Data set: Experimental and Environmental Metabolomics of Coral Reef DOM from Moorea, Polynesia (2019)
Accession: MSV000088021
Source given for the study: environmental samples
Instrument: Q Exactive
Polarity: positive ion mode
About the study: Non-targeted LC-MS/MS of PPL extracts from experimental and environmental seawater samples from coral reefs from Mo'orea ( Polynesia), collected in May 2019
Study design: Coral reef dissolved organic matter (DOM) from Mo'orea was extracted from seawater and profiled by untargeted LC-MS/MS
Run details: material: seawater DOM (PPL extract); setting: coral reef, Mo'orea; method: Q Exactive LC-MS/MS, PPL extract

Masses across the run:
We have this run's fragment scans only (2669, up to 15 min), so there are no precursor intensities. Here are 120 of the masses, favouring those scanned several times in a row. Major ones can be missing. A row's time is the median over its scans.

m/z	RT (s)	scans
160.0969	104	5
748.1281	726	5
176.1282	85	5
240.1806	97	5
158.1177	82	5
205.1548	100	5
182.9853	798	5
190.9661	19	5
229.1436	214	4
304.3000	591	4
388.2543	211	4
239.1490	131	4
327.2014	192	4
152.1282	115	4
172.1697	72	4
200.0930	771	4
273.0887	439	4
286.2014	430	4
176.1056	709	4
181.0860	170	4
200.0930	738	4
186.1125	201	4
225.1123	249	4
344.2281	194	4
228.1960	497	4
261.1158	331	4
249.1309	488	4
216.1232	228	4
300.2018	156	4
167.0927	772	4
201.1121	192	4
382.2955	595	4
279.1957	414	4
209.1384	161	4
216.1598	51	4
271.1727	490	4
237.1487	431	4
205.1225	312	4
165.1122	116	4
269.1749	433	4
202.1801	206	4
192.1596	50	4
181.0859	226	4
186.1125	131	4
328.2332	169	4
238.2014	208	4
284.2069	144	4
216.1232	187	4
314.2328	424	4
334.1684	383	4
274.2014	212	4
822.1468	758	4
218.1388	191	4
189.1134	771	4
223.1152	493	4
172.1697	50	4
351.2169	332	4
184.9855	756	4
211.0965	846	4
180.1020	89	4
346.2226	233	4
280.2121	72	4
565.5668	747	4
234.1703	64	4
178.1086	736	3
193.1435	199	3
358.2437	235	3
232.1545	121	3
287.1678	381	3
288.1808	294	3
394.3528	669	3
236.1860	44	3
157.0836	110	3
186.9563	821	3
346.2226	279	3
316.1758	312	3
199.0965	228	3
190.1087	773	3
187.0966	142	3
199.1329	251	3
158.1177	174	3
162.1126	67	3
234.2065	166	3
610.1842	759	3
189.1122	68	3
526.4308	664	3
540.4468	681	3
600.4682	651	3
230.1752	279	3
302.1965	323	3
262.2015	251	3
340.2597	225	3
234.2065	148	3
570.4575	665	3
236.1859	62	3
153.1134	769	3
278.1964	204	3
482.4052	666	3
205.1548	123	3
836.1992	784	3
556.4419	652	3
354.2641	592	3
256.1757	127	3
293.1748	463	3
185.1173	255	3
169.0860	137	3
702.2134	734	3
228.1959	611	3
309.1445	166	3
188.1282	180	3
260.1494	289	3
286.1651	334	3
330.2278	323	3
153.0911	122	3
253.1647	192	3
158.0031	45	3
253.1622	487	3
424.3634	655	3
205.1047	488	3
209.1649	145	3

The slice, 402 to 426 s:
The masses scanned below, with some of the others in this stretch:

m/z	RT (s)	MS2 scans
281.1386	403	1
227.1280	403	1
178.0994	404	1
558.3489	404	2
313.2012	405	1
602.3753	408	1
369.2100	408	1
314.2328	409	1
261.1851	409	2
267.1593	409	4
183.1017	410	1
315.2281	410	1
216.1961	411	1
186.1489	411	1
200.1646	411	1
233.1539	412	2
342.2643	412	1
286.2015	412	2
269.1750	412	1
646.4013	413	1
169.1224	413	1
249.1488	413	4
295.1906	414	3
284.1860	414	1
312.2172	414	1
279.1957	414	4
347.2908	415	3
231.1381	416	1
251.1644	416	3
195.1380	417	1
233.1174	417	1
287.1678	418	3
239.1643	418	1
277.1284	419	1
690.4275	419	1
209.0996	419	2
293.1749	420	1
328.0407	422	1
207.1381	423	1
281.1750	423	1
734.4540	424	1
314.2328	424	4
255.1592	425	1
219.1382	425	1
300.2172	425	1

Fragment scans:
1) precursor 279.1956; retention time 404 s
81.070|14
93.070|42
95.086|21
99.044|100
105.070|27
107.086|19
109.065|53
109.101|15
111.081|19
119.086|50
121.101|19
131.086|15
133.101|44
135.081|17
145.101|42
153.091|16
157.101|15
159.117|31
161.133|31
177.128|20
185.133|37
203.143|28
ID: Ion C17H27O3+, likely [M+H]+ of C17H26O3; structure open. (p = 0.85).
Annotated peaks:
- 81.070 = C6H9+
- 93.070 = C7H9+
- 95.086 = C7H11+
- 99.044 = C5H7O2+
- 105.070 = C8H9+
- 107.086 = C8H11+
- 109.065 = C7H9O+
- 109.101 = C8H13+
- 111.081 = C7H11O+
- 119.086 = C9H11+
- 131.086 = C10H11+
- 135.081 = C9H11O+
- 145.101 = C11H13+
- 153.091 = C9H13O2+
- 159.117 = C12H15+
- 161.133 = C12H17+
- 177.128 = C12H17O+
- 185.133 = C14H17+
- 203.143 = C14H19O+ (loss of C3H8O2)

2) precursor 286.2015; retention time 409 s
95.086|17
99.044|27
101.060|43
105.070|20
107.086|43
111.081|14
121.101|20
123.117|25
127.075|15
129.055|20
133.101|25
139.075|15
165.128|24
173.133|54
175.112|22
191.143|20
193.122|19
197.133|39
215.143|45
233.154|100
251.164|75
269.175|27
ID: The ion is C15H28NO4+. (p = 1.00).
Annotated peaks:
- 95.086 = C7H11+
- 99.044 = C5H7O2+
- 101.060 = C5H9O2+
- 105.070 = C8H9+
- 107.086 = C8H11+
- 111.081 = C7H11O+
- 123.117 = C9H15+
- 127.075 = C7H11O2+
- 129.055 = C6H9O3+
- 139.075 = C8H11O2+
- 165.128 = C11H17O+
- 173.133 = C13H17+
- 175.112 = C12H15O+
- 191.143 = C13H19O+
- 193.122 = C12H17O2+
- 197.133 = C15H17+
- 215.143 = C15H19O+
- 233.154 = C15H21O2+ (loss of 2 H2O + NH3)
- 251.164 = C15H23O3+ (loss of H2O + NH3)
- 269.175 = C15H25O4+ (loss of NH3)

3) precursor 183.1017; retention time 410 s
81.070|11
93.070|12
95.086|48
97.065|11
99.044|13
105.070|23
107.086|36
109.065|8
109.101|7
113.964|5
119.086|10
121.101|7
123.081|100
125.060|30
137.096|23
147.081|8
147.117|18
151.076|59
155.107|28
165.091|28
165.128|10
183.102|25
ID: The ion is C10H15O3+. (p = 0.98).
Annotated peaks:
- 81.070 = C6H9+
- 93.070 = C7H9+ (loss of C3H6O3)
- 95.086 = C7H11+ (loss of C3H4O3)
- 97.065 = C6H9O+ (loss of C4H6O2)
- 99.044 = C5H7O2+ (loss of C5H8O)
- 105.070 = C8H9+ (loss of C2H6O3)
- 107.086 = C8H11+ (loss of C2H4O3)
- 109.065 = C7H9O+ (loss of C3H6O2)
- 109.101 = C8H13+ (loss of C2H2O3)
- 119.086 = C9H11+ (loss of CH2O2 + H2O)
- 125.060 = C7H9O2+ (loss of C3H6O)
- 137.096 = C9H13O+ (loss of CH2O2)
- 147.081 = C10H11O+ (loss of 2 H2O)
- 151.076 = C9H11O2+ (loss of CH4O)
- 155.107 = C9H15O2+ (loss of CO)
- 165.091 = C10H13O2+ (loss of H2O)
- 183.102 = C10H15O3+ precursor

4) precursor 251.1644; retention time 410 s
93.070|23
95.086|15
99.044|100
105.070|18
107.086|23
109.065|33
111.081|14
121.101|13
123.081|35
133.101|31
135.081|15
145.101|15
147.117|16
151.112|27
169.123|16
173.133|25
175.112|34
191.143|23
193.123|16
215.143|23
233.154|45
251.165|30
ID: The ion is C15H23O3+. (p = 1.00).
Annotated peaks:
- 93.070 = C7H9+
- 95.086 = C7H11+
- 99.044 = C5H7O2+
- 105.070 = C8H9+
- 107.086 = C8H11+
- 109.065 = C7H9O+
- 111.081 = C7H11O+
- 135.081 = C9H11O+
- 145.101 = C11H13+
- 147.117 = C11H15+
- 151.112 = C10H15O+
- 169.123 = C10H17O2+ (loss of C5H6O)
- 173.133 = C13H17+ (loss of C2H6O3)
- 175.112 = C12H15O+ (loss of C3H8O2)
- 191.143 = C13H19O+ (loss of C2H4O2)
- 193.123 = C12H17O2+ (loss of C3H6O)
- 215.143 = C15H19O+ (loss of 2 H2O)
- 233.154 = C15H21O2+ (loss of H2O)
- 251.165 = C15H23O3+ precursor

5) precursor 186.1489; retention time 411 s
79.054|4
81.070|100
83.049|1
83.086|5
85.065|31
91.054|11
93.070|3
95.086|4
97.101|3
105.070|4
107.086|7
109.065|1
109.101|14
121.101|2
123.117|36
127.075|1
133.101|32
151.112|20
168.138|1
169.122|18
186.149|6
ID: The ion is C10H20NO2+. (p = 1.00).
Annotated peaks:
- 81.070 = C6H9+
- 83.086 = C6H11+
- 85.065 = C5H9O+
- 91.054 = C7H7+
- 107.086 = C8H11+
- 109.101 = C8H13+ (loss of C2H7NO2)
- 123.117 = C9H15+ (loss of CH5NO2)
- 151.112 = C10H15O+ (loss of H2O + NH3)
- 169.122 = C10H17O2+ (loss of NH3)
- 186.149 = C10H20NO2+ precursor

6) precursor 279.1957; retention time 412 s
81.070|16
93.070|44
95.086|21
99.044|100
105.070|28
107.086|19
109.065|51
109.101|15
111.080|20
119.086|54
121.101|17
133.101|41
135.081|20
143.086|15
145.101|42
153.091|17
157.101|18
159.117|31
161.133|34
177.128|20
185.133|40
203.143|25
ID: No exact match. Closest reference: Rupestonic acid, C=C(C(=O)O)C1CCC(C)C2CC(=O)C(C)=C2C1 ([M+H]+ 249.1485), shifted by +30.0470 (+C2H6). 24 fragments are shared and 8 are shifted. Formula C17H26O3, [M+H]+. The scaffold is a hypothesis.
Annotated peaks:
- 81.070 = C6H9+
- 93.070 = C7H9+
- 95.086 = C7H11+
- 105.070 = C8H9+
- 107.086 = C8H11+
- 109.065 = C7H9O+
- 109.101 = C8H13+
- 111.080 = C7H11O+
- 119.086 = C9H11+
- 135.081 = C9H11O+
- 143.086 = C11H11+
- 145.101 = C11H13+
- 153.091 = C9H13O2+
- 159.117 = C12H15+
- 161.133 = C12H17+
- 177.128 = C12H17O+
- 185.133 = C14H17+
- 203.143 = C14H19O+ (loss of C3H8O2)

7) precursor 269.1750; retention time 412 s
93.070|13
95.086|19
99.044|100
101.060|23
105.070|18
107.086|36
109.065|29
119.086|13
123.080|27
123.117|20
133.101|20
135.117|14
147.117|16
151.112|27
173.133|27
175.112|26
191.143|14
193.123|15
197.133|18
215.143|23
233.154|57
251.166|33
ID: The ion is C15H25O4+. (p = 1.00).
Annotated peaks:
- 93.070 = C7H9+
- 95.086 = C7H11+
- 99.044 = C5H7O2+
- 101.060 = C5H9O2+
- 105.070 = C8H9+
- 107.086 = C8H11+
- 109.065 = C7H9O+
- 119.086 = C9H11+
- 123.117 = C9H15+
- 135.117 = C10H15+
- 147.117 = C11H15+
- 151.112 = C10H15O+
- 173.133 = C13H17+
- 175.112 = C12H15O+
- 191.143 = C13H19O+ (loss of C2H6O3)
- 193.123 = C12H17O2+ (loss of C3H8O2)
- 197.133 = C15H17+
- 215.143 = C15H19O+ (loss of 3 H2O)
- 233.154 = C15H21O2+ (loss of 2 H2O)

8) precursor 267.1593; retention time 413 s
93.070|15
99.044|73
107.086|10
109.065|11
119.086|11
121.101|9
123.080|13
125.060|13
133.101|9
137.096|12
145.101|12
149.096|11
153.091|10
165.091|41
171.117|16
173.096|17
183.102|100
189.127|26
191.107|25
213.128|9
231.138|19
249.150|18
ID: The ion is C15H23O4+. (p = 1.00).
Annotated peaks:
- 93.070 = C7H9+
- 99.044 = C5H7O2+
- 107.086 = C8H11+
- 109.065 = C7H9O+
- 119.086 = C9H11+
- 125.060 = C7H9O2+
- 137.096 = C9H13O+
- 145.101 = C11H13+
- 149.096 = C10H13O+
- 153.091 = C9H13O2+
- 165.091 = C10H13O2+
- 171.117 = C13H15+
- 173.096 = C12H13O+
- 183.102 = C10H15O3+ (loss of C5H8O)
- 189.127 = C13H17O+ (loss of C2H6O3)
- 191.107 = C12H15O2+ (loss of C3H8O2)
- 213.128 = C15H17O+ (loss of 3 H2O)
- 231.138 = C15H19O2+ (loss of 2 H2O)

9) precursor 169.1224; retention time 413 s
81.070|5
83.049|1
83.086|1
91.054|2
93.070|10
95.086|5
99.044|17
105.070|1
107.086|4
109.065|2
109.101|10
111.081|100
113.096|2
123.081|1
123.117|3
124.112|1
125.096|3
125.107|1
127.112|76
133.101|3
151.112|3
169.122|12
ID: The ion is C10H17O2+. (p = 1.00).
Annotated peaks:
- 81.070 = C6H9+ (loss of C4H8O2)
- 93.070 = C7H9+ (loss of C3H8O2)
- 95.086 = C7H11+ (loss of C3H6O2)
- 99.044 = C5H7O2+ (loss of C5H10)
- 107.086 = C8H11+ (loss of C2H6O2)
- 109.101 = C8H13+ (loss of C2H4O2)
- 111.081 = C7H11O+ (loss of C3H6O)
- 127.112 = C8H15O+ (loss of C2H2O)
- 169.122 = C10H17O2+ precursor

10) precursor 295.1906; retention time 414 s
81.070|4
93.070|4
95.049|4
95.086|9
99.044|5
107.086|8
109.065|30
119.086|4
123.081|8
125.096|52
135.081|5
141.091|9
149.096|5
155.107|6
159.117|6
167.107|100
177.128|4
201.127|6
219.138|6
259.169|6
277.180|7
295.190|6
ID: Ion C17H27O4+, likely [M+H]+ of C17H26O4; structure open. (p = 0.85).
Annotated peaks:
- 81.070 = C6H9+
- 95.049 = C6H7O+
- 95.086 = C7H11+
- 99.044 = C5H7O2+
- 107.086 = C8H11+
- 109.065 = C7H9O+
- 119.086 = C9H11+
- 125.096 = C8H13O+
- 135.081 = C9H11O+
- 141.091 = C8H13O2+
- 149.096 = C10H13O+
- 155.107 = C9H15O2+
- 159.117 = C12H15+
- 167.107 = C10H15O2+
- 177.128 = C12H17O+
- 201.127 = C14H17O+
- 219.138 = C14H19O2+ (loss of C3H8O2)
- 259.169 = C17H23O2+ (loss of 2 H2O)
- 277.180 = C17H25O3+ (loss of H2O)
- 295.190 = C17H27O4+ precursor

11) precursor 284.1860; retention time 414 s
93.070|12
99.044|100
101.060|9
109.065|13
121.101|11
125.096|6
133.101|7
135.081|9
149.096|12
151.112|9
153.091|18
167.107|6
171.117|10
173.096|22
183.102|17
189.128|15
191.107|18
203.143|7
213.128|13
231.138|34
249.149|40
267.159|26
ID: Ion C15H26NO4+, likely [M+NH4]+ of C15H22O4; structure open. (p = 0.99).
Annotated peaks:
- 93.070 = C7H9+
- 99.044 = C5H7O2+
- 101.060 = C5H9O2+
- 109.065 = C7H9O+
- 125.096 = C8H13O+
- 135.081 = C9H11O+
- 149.096 = C10H13O+
- 151.112 = C10H15O+
- 153.091 = C9H13O2+
- 167.107 = C10H15O2+
- 171.117 = C13H15+
- 173.096 = C12H13O+
- 183.102 = C10H15O3+
- 189.128 = C13H17O+
- 191.107 = C12H15O2+
- 203.143 = C14H19O+
- 213.128 = C15H17O+
- 231.138 = C15H19O2+ (loss of 2 H2O + NH3)
- 249.149 = C15H21O3+ (loss of H2O + NH3)
- 267.159 = C15H23O4+ (loss of NH3)

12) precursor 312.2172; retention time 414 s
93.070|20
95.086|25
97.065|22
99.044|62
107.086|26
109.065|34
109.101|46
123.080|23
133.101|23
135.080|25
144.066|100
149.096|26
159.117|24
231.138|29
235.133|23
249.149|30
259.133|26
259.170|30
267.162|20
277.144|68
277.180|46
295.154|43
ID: The ion is C17H30NO4+. (p = 0.95).
Annotated peaks:
- 93.070 = C7H9+
- 95.086 = C7H11+
- 97.065 = C6H9O+
- 99.044 = C5H7O2+
- 107.086 = C8H11+
- 109.065 = C7H9O+
- 109.101 = C8H13+
- 135.080 = C9H11O+
- 149.096 = C10H13O+
- 159.117 = C12H15+
- 231.138 = C15H19O2+
- 235.133 = C14H19O3+
- 249.149 = C15H21O3+
- 259.170 = C17H23O2+ (loss of 2 H2O + NH3)
- 277.180 = C17H25O3+ (loss of H2O + NH3)

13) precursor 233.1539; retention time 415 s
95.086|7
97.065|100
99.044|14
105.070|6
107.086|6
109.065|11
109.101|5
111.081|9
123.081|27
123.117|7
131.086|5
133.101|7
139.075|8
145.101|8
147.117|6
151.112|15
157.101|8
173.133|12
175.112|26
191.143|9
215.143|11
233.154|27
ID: The ion is C15H21O2+. (p = 1.00).
Annotated peaks:
- 95.086 = C7H11+
- 97.065 = C6H9O+
- 99.044 = C5H7O2+
- 105.070 = C8H9+
- 107.086 = C8H11+
- 109.065 = C7H9O+
- 109.101 = C8H13+
- 111.081 = C7H11O+
- 123.117 = C9H15+
- 131.086 = C10H11+
- 139.075 = C8H11O2+ (loss of C7H10)
- 145.101 = C11H13+ (loss of C4H8O2)
- 147.117 = C11H15+ (loss of C4H6O2)
- 151.112 = C10H15O+ (loss of C5H6O)
- 157.101 = C12H13+ (loss of C3H8O2)
- 173.133 = C13H17+ (loss of C2H4O2)
- 175.112 = C12H15O+ (loss of C3H6O)
- 191.143 = C13H19O+ (loss of C2H2O)
- 215.143 = C15H19O+ (loss of H2O)
- 233.154 = C15H21O2+ precursor

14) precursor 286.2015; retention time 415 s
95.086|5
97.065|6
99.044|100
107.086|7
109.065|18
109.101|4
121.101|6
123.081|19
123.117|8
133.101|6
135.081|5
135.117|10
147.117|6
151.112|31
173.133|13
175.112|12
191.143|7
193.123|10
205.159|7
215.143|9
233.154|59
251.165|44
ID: The ion is C15H28NO4+. (p = 1.00).
Annotated peaks:
- 95.086 = C7H11+
- 97.065 = C6H9O+
- 99.044 = C5H7O2+
- 107.086 = C8H11+
- 109.065 = C7H9O+
- 109.101 = C8H13+
- 123.117 = C9H15+
- 135.081 = C9H11O+
- 135.117 = C10H15+
- 147.117 = C11H15+
- 151.112 = C10H15O+
- 173.133 = C13H17+
- 175.112 = C12H15O+
- 191.143 = C13H19O+
- 193.123 = C12H17O2+
- 205.159 = C14H21O+
- 215.143 = C15H19O+
- 233.154 = C15H21O2+ (loss of 2 H2O + NH3)
- 251.165 = C15H23O3+ (loss of H2O + NH3)

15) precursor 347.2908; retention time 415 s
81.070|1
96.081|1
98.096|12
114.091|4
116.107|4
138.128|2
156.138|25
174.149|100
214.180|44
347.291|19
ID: The ion is C18H39N2O4+. (p = 0.92).
Annotated peaks:
- 98.096 = C6H12N+
- 116.107 = C6H14NO+
- 156.138 = C9H18NO+
- 174.149 = C9H20NO2+
- 214.180 = C12H24NO2+
- 347.291 = C18H39N2O4+ precursor

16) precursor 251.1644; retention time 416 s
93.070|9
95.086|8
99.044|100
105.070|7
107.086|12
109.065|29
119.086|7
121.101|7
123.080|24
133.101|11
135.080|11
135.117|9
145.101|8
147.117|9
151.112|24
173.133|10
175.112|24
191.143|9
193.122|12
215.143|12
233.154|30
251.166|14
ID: The ion is C15H23O3+. (p = 1.00).
Annotated peaks:
- 93.070 = C7H9+
- 95.086 = C7H11+
- 99.044 = C5H7O2+
- 105.070 = C8H9+
- 107.086 = C8H11+
- 109.065 = C7H9O+
- 119.086 = C9H11+
- 135.080 = C9H11O+
- 135.117 = C10H15+
- 145.101 = C11H13+
- 147.117 = C11H15+
- 151.112 = C10H15O+
- 173.133 = C13H17+ (loss of C2H6O3)
- 175.112 = C12H15O+ (loss of C3H8O2)
- 191.143 = C13H19O+ (loss of C2H4O2)
- 193.122 = C12H17O2+ (loss of C3H6O)
- 215.143 = C15H19O+ (loss of 2 H2O)
- 233.154 = C15H21O2+ (loss of H2O)
- 251.166 = C15H23O3+ precursor

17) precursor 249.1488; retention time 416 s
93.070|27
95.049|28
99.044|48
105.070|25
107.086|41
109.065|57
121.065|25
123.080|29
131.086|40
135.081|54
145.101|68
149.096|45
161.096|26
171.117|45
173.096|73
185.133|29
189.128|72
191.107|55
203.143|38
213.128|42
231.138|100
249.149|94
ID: The ion is C15H21O3+. (p = 1.00). Likely class: Prenol lipids.
Annotated peaks:
- 93.070 = C7H9+
- 95.049 = C6H7O+
- 99.044 = C5H7O2+
- 105.070 = C8H9+
- 107.086 = C8H11+
- 109.065 = C7H9O+
- 121.065 = C8H9O+
- 131.086 = C10H11+
- 135.081 = C9H11O+
- 145.101 = C11H13+
- 149.096 = C10H13O+
- 161.096 = C11H13O+ (loss of C4H8O2)
- 171.117 = C13H15+ (loss of C2H6O3)
- 173.096 = C12H13O+ (loss of C3H8O2)
- 185.133 = C14H17+ (loss of CH2O2 + H2O)
- 189.128 = C13H17O+ (loss of C2H4O2)
- 191.107 = C12H15O2+ (loss of C3H6O)
- 203.143 = C14H19O+ (loss of CH2O2)
- 213.128 = C15H17O+ (loss of 2 H2O)
- 231.138 = C15H19O2+ (loss of H2O)
- 249.149 = C15H21O3+ precursor

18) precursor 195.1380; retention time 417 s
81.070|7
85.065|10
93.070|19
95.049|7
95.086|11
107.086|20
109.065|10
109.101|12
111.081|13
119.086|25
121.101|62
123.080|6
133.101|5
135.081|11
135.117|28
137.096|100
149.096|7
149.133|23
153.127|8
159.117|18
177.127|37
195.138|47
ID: The ion is C12H19O2+. (p = 1.00).
Annotated peaks:
- 81.070 = C6H9+
- 85.065 = C5H9O+
- 93.070 = C7H9+
- 95.049 = C6H7O+
- 95.086 = C7H11+
- 107.086 = C8H11+ (loss of C4H8O2)
- 109.065 = C7H9O+ (loss of C5H10O)
- 109.101 = C8H13+ (loss of C4H6O2)
- 111.081 = C7H11O+ (loss of C5H8O)
- 119.086 = C9H11+ (loss of C3H8O2)
- 135.081 = C9H11O+ (loss of C3H8O)
- 135.117 = C10H15+ (loss of C2H4O2)
- 137.096 = C9H13O+ (loss of C3H6O)
- 149.096 = C10H13O+ (loss of C2H6O)
- 149.133 = C11H17+ (loss of CH2O2)
- 153.127 = C10H17O+ (loss of C2H2O)
- 159.117 = C12H15+ (loss of 2 H2O)
- 177.127 = C12H17O+ (loss of H2O)
- 195.138 = C12H19O2+ precursor

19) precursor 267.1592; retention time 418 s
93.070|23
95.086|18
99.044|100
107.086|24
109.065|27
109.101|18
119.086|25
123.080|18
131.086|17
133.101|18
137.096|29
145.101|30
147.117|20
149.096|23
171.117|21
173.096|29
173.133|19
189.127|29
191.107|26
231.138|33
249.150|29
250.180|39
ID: The ion is C15H23O4+. (p = 1.00).
Annotated peaks:
- 93.070 = C7H9+
- 95.086 = C7H11+
- 99.044 = C5H7O2+
- 107.086 = C8H11+
- 109.065 = C7H9O+
- 109.101 = C8H13+
- 119.086 = C9H11+
- 131.086 = C10H11+
- 137.096 = C9H13O+
- 145.101 = C11H13+
- 147.117 = C11H15+
- 149.096 = C10H13O+
- 171.117 = C13H15+
- 173.096 = C12H13O+
- 173.133 = C13H17+ (loss of C2H6O4)
- 189.127 = C13H17O+ (loss of C2H6O3)
- 191.107 = C12H15O2+ (loss of C3H8O2)
- 231.138 = C15H19O2+ (loss of 2 H2O)

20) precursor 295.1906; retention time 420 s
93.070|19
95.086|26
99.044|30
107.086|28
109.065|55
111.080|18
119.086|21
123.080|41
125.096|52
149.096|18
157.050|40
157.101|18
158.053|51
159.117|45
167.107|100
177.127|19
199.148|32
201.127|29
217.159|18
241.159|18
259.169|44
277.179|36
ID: The ion is C17H27O4+. (p = 1.00).
Annotated peaks:
- 93.070 = C7H9+
- 95.086 = C7H11+
- 99.044 = C5H7O2+
- 107.086 = C8H11+
- 109.065 = C7H9O+
- 111.080 = C7H11O+
- 119.086 = C9H11+
- 125.096 = C8H13O+
- 149.096 = C10H13O+
- 157.050 = C7H9O4+
- 157.101 = C12H13+
- 159.117 = C12H15+
- 167.107 = C10H15O2+
- 177.127 = C12H17O+
- 199.148 = C15H19+
- 201.127 = C14H17O+
- 217.159 = C15H21O+ (loss of C2H6O3)
- 241.159 = C17H21O+ (loss of 3 H2O)
- 259.169 = C17H23O2+ (loss of 2 H2O)

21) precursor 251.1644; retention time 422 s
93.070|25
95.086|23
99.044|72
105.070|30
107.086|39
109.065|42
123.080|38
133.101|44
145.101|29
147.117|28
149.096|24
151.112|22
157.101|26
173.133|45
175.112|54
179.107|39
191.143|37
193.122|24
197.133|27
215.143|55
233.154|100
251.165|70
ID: The ion is C15H23O3+. (p = 1.00).
Annotated peaks:
- 93.070 = C7H9+
- 95.086 = C7H11+
- 99.044 = C5H7O2+
- 105.070 = C8H9+
- 107.086 = C8H11+
- 109.065 = C7H9O+
- 145.101 = C11H13+
- 147.117 = C11H15+
- 149.096 = C10H13O+
- 151.112 = C10H15O+
- 157.101 = C12H13+
- 173.133 = C13H17+ (loss of C2H6O3)
- 175.112 = C12H15O+ (loss of C3H8O2)
- 179.107 = C11H15O2+ (loss of C4H8O)
- 191.143 = C13H19O+ (loss of C2H4O2)
- 193.122 = C12H17O2+ (loss of C3H6O)
- 197.133 = C15H17+ (loss of 3 H2O)
- 215.143 = C15H19O+ (loss of 2 H2O)
- 233.154 = C15H21O2+ (loss of H2O)
- 251.165 = C15H23O3+ precursor

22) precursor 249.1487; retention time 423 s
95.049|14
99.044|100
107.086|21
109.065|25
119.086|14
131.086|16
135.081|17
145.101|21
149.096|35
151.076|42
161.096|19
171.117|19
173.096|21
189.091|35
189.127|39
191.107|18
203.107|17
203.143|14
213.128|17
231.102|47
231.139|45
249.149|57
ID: The ion is C15H21O3+. (p = 1.00).
Annotated peaks:
- 95.049 = C6H7O+
- 99.044 = C5H7O2+
- 107.086 = C8H11+
- 109.065 = C7H9O+
- 119.086 = C9H11+
- 131.086 = C10H11+
- 135.081 = C9H11O+
- 145.101 = C11H13+
- 149.096 = C10H13O+
- 151.076 = C9H11O2+ (loss of C6H10O)
- 161.096 = C11H13O+ (loss of C4H8O2)
- 171.117 = C13H15+ (loss of C2H6O3)
- 173.096 = C12H13O+ (loss of C3H8O2)
- 189.091 = C12H13O2+ (loss of C3H8O)
- 189.127 = C13H17O+ (loss of C2H4O2)
- 191.107 = C12H15O2+ (loss of C3H6O)
- 203.107 = C13H15O2+ (loss of C2H6O)
- 203.143 = C14H19O+ (loss of CH2O2)
- 213.128 = C15H17O+ (loss of 2 H2O)
- 231.139 = C15H19O2+ (loss of H2O)
- 249.149 = C15H21O3+ precursor

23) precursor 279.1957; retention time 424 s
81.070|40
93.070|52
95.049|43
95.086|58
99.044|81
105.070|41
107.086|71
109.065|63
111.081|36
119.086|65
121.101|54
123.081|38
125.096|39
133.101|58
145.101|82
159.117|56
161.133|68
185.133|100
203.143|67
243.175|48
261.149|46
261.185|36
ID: The ion is C17H27O3+. (p = 1.00).
Annotated peaks:
- 81.070 = C6H9+
- 93.070 = C7H9+
- 95.049 = C6H7O+
- 95.086 = C7H11+
- 99.044 = C5H7O2+
- 105.070 = C8H9+
- 107.086 = C8H11+
- 109.065 = C7H9O+
- 111.081 = C7H11O+
- 119.086 = C9H11+
- 125.096 = C8H13O+
- 145.101 = C11H13+
- 159.117 = C12H15+
- 161.133 = C12H17+
- 185.133 = C14H17+
- 203.143 = C14H19O+ (loss of C3H8O2)
- 243.175 = C17H23O+ (loss of 2 H2O)
- 261.185 = C17H25O2+ (loss of H2O)

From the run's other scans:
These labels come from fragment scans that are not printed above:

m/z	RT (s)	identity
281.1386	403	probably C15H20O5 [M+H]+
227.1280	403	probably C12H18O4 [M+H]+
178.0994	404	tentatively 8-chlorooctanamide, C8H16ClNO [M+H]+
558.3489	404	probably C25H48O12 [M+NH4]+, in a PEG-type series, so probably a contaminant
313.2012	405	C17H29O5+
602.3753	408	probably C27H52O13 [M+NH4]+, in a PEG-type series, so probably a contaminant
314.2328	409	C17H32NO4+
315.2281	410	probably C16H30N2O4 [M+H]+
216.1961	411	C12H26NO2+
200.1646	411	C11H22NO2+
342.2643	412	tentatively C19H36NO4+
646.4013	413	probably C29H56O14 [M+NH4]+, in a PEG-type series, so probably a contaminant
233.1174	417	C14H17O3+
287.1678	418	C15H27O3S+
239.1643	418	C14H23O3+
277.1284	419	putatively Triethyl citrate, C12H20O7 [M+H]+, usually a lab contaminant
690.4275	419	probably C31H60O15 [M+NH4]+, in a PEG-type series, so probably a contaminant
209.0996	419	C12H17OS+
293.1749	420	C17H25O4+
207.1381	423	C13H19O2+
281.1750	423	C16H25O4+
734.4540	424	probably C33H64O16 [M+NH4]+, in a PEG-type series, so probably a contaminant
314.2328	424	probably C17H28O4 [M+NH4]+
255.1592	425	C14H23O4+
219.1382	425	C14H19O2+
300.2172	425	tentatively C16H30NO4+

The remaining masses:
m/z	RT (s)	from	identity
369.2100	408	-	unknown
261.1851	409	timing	probably [M+H-H2O]+ of the molecule that gives 279.1957 (C17H26O3)
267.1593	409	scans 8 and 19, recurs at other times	C15H23O4+ (perhaps background, or a peak's tail)
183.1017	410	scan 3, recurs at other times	C10H15O3+ (perhaps background, or a peak's tail)
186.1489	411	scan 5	C10H20NO2+
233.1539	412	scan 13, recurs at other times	C15H21O2+ (perhaps background, or a peak's tail)
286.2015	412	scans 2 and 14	C15H28NO4+
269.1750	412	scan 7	C15H25O4+
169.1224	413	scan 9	C10H17O2+
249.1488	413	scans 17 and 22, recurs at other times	C15H21O3+ (perhaps background, or a peak's tail)
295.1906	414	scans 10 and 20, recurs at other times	probably C17H26O4 [M+H]+ (perhaps background, or a peak's tail)
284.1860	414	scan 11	probably C15H22O4 [M+NH4]+
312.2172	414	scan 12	C17H30NO4+
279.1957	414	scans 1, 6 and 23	probably C17H26O3 [M+H]+
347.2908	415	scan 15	C18H39N2O4+
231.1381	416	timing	probably [M+H-2H2O]+ of the molecule that gives 284.1860 (C15H22O4)
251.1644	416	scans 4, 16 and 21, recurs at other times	C15H23O3+ (perhaps background, or a peak's tail)
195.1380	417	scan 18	C12H19O2+
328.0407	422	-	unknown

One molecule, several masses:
- At 414 s, 2 masses probably come from one molecule, C15H22O4: 284.1860 [M+NH4]+ and 231.1381 [M+H-2H2O]+.
- At 414 s, 2 masses probably come from one molecule, C17H26O3: 279.1957 [M+H]+ and 261.1851 [M+H-H2O]+.